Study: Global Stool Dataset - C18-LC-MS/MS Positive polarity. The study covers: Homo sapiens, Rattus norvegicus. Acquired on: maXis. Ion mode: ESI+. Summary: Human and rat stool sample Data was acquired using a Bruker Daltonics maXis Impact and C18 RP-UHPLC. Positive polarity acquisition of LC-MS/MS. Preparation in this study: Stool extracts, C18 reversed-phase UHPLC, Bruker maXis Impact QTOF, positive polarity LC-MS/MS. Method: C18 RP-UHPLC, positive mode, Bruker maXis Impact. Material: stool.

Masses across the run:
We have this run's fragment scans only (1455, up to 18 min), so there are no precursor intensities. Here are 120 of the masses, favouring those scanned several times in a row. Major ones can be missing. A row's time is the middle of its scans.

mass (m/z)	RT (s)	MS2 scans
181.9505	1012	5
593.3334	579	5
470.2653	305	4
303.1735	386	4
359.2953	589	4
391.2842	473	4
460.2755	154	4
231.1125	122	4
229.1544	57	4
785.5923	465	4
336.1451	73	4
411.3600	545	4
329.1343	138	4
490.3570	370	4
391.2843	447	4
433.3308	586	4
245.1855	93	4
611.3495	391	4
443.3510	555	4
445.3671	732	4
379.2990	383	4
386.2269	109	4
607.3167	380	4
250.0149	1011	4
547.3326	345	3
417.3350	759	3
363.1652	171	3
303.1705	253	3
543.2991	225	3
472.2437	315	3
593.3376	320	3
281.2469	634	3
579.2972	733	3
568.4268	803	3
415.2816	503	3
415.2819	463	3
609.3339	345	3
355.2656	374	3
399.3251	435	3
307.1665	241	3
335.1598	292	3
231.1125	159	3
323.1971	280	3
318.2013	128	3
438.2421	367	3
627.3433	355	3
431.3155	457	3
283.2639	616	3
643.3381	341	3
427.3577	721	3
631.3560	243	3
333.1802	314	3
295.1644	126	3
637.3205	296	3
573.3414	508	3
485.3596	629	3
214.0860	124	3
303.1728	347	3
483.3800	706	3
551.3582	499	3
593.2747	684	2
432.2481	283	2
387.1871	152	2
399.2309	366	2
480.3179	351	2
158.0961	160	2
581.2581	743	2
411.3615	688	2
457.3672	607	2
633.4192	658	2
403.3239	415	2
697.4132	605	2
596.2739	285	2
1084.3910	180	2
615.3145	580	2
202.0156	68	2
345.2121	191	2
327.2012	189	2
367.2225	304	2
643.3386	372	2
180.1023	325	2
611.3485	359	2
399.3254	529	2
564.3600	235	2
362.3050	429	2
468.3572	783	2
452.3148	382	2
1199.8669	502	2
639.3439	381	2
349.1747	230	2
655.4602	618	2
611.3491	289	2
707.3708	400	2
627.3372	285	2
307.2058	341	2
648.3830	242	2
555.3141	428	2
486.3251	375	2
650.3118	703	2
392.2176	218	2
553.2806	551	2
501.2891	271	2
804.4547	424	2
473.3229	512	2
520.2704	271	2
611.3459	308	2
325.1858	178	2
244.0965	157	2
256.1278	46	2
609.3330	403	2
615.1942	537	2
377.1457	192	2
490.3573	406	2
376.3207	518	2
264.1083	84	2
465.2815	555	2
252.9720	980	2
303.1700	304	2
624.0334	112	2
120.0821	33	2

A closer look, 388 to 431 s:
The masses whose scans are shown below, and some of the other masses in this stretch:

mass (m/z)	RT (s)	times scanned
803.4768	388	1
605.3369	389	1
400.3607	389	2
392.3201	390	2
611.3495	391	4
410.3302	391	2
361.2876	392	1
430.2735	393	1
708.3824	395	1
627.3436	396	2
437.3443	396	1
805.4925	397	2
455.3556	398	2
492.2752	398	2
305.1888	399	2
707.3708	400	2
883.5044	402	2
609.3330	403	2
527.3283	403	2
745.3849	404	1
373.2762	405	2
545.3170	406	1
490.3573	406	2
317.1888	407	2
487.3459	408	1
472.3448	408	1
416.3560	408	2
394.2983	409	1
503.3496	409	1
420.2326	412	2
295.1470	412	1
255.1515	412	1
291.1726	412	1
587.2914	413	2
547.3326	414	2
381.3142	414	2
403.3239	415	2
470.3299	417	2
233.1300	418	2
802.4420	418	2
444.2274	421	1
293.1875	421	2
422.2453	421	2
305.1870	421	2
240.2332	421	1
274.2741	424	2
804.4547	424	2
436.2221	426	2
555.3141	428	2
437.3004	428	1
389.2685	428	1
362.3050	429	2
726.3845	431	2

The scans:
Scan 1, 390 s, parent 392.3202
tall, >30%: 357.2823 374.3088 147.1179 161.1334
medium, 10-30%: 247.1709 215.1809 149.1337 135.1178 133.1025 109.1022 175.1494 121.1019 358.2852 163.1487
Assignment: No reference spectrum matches. No confident formula. Precursor loses H2O to 374.3088, H2O + NH3 to 357.2823.

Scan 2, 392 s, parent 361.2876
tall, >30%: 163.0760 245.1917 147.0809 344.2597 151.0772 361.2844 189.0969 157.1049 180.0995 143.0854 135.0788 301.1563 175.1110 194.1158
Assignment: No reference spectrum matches. No confident formula. Precursor loses NH3 to 344.2597. By mass alone: 143.0854 C11H11+.

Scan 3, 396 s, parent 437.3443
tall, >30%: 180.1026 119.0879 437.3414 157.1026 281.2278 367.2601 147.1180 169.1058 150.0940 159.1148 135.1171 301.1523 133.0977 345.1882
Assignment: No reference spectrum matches. No confident formula. By mass alone: 135.1171 C10H15+.

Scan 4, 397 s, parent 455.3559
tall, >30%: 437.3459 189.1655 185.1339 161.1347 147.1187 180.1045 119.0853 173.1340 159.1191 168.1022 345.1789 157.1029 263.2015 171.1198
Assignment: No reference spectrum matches. No confident formula. By mass alone: 119.0853 C9H11+.

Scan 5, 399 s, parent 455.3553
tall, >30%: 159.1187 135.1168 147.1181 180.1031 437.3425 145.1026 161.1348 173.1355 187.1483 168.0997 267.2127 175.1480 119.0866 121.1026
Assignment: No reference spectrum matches. No confident formula. By mass alone: 135.1168 C10H15+.

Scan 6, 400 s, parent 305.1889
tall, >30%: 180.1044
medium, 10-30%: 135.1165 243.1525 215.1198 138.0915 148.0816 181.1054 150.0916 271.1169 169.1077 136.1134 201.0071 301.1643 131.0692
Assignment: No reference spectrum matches. No confident formula. By mass alone: 135.1165 C10H15+.

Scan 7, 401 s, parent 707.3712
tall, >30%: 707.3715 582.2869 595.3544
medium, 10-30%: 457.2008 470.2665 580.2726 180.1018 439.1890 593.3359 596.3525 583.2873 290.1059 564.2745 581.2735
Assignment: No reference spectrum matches. No confident formula.

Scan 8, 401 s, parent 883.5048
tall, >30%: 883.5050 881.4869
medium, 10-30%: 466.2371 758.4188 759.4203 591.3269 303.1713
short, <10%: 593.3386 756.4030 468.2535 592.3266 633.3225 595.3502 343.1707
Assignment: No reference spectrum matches. No confident formula.

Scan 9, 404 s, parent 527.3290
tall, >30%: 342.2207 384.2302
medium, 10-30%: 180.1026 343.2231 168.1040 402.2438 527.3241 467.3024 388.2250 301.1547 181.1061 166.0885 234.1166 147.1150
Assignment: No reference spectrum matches. No confident formula.

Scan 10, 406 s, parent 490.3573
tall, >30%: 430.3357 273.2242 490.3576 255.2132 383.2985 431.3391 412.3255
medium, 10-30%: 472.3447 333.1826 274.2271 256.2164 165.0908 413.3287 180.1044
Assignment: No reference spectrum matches. No confident formula. Precursor loses C2H4O2 to 430.3357. By mass alone: 165.0908 C10H13O2+.

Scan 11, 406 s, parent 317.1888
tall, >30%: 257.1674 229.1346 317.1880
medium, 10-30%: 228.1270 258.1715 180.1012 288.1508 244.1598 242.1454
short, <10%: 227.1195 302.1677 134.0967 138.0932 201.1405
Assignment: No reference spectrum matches. No confident formula. Precursor loses C2H4O2 to 257.1674.

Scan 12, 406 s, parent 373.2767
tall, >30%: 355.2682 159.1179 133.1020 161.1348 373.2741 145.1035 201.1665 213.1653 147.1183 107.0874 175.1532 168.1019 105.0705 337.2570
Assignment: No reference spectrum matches. No confident formula. By mass alone: 168.1019 C9H14NO2+.

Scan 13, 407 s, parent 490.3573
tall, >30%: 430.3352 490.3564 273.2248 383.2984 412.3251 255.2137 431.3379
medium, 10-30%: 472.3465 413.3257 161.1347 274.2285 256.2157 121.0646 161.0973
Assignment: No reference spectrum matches. No confident formula. Precursor loses H2O to 472.3465, C2H4O2 to 430.3352. By mass alone: 121.0646 C8H9O+.

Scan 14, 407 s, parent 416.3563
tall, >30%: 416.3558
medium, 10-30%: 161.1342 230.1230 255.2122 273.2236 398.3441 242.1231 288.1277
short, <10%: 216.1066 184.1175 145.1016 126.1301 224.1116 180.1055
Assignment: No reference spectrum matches. No confident formula. Precursor loses H2O to 398.3441.

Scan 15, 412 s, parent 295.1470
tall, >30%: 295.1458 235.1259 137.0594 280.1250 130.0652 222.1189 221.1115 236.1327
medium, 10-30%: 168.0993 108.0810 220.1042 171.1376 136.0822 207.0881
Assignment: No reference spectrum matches. No confident formula. Precursor loses C2H4O2 to 235.1259. By mass alone: 130.0652 C9H8N+, 108.0810 C7H10N+. Often a marker: 130.0652 (indole methylene); isomers are possible.

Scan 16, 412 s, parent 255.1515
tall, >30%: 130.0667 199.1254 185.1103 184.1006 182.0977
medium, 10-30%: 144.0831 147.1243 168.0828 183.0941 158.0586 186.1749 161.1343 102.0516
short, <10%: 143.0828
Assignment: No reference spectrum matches. No confident formula.

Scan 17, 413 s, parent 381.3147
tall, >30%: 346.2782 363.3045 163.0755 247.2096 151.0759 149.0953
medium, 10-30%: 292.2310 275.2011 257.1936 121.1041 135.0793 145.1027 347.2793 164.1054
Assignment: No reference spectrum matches. No confident formula. Precursor loses H2O to 363.3045, H2O + NH3 to 346.2782.

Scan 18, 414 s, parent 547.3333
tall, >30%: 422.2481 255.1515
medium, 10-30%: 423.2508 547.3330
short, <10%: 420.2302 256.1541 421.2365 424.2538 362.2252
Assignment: Tentative composition C24H51O13+. A better scan would help confirm this. Much of the strong signal is not assigned to this ion.

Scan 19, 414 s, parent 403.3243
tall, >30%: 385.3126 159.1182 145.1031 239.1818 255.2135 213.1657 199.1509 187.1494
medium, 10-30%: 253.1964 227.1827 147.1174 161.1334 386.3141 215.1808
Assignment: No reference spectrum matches. No confident formula. Precursor loses H2O to 385.3126.

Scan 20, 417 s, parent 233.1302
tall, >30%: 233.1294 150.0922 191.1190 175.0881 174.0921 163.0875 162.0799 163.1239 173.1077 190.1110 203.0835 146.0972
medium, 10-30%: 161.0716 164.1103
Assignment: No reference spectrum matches. No confident formula. Precursor loses C2H2O to 191.1190, C2H4O2 to 173.1077.

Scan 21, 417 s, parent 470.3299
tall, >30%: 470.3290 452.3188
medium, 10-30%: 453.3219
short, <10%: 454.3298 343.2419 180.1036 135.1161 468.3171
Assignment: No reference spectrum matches. No confident formula. Precursor loses H2O to 452.3188. By mass alone: 135.1161 C10H15+.

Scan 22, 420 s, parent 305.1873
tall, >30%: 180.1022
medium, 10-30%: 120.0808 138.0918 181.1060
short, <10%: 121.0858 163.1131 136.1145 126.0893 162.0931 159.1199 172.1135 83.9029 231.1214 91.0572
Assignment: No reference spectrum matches. No confident formula. By mass alone: 121.0858 C5H13O3+, 120.0808 C8H10N+.

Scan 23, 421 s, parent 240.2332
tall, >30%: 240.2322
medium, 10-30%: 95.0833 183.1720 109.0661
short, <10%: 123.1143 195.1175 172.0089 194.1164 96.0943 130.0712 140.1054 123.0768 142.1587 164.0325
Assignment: Tentative composition C15H30NO+. A better scan would help confirm this.

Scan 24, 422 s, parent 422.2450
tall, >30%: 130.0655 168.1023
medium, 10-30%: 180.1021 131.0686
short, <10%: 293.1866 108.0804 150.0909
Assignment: C25H32N3O3+; most likely C25H31N3O3 as [M+H]+. No structure assigned. (p = 0.90).
Assigned peaks:
108.0804 = C7H10N+
130.0655 = C9H8N+
150.0909 = C9H12NO+
168.1023 = C9H14NO2+
180.1021 = C10H14NO2+

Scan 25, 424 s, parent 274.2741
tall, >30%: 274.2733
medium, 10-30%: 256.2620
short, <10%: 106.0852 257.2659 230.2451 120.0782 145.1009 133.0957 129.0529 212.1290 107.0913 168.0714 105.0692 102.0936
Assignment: Ion formula C16H36NO2+; adduct and structure open.

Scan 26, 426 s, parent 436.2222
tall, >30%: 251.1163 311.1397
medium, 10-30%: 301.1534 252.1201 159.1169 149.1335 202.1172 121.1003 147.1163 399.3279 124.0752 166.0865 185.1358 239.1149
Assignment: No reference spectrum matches. No confident formula. By mass alone: 159.1169 C12H15+, 147.1163 C11H15+, 124.0752 C7H10NO+.

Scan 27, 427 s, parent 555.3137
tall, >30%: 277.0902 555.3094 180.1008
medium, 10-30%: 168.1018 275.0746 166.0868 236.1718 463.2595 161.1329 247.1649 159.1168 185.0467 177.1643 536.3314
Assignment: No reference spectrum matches. No confident formula. By mass alone: 168.1018 C9H14NO2+, 159.1168 C12H15+.

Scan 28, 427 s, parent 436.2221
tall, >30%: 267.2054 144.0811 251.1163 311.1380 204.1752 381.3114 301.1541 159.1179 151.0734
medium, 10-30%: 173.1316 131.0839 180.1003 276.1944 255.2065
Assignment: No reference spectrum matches. No confident formula. By mass alone: 173.1316 C13H17+.

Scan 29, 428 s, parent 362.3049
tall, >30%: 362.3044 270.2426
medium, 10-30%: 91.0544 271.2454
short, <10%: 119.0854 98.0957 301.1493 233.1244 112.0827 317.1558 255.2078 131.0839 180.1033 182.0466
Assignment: Ion formula C23H40NO2+; adduct and structure open. (p = 0.97).
Assigned peaks:
91.0544 = C7H7+
98.0957 = C6H12N+
119.0854 = C9H11+
270.2426 = C16H32NO2+
362.3044 = C23H40NO2+ (precursor)

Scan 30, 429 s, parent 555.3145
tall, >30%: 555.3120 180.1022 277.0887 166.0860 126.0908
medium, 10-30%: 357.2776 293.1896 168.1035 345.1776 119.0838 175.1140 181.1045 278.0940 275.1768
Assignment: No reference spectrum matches. No confident formula. By mass alone: 166.0860 C9H12NO2+, 126.0908 C7H12NO+.

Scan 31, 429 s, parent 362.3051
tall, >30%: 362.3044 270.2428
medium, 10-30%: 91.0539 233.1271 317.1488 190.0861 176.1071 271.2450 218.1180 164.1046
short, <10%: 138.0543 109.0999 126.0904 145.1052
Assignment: Ion formula C23H40NO2+; adduct and structure open.

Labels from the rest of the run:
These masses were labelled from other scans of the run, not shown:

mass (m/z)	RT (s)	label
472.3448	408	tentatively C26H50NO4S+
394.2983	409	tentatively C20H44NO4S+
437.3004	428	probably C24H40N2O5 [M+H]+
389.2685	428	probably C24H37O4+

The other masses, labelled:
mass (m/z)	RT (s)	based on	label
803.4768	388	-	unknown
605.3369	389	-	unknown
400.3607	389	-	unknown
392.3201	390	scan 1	unknown
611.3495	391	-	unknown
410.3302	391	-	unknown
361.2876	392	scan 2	unknown
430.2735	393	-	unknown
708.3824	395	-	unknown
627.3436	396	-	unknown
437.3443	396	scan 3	unknown
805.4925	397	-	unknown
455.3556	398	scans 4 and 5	unknown
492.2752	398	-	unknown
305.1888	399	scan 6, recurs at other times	unknown (perhaps background, or a peak's tail)
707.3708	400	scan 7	unknown
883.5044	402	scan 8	unknown
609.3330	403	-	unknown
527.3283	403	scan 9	unknown
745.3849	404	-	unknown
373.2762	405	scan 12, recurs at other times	unknown (perhaps background, or a peak's tail)
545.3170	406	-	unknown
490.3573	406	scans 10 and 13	unknown
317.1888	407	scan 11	unknown
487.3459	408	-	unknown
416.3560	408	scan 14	unknown
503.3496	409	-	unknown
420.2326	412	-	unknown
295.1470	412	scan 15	unknown
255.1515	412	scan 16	unknown
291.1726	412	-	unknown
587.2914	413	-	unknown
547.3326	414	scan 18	tentatively C24H51O13+ (the spectrum may be mixed)
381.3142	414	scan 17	unknown
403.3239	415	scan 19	unknown
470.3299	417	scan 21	unknown
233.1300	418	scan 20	unknown
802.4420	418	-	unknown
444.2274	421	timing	probably [M+Na]+ of the molecule that gives 422.2453 (C25H31N3O3)
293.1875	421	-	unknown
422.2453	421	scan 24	probably C25H31N3O3 [M+H]+
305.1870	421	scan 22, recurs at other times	unknown (perhaps background, or a peak's tail)
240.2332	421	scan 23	tentatively C15H30NO+
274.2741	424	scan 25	probably C16H36NO2+
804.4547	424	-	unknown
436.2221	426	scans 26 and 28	unknown
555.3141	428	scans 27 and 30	unknown
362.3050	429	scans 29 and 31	C23H40NO2+
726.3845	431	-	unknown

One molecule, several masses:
- At 421 s, 2 masses probably come from one molecule, C25H31N3O3: 422.2453 [M+H]+ and 444.2274 [M+Na]+.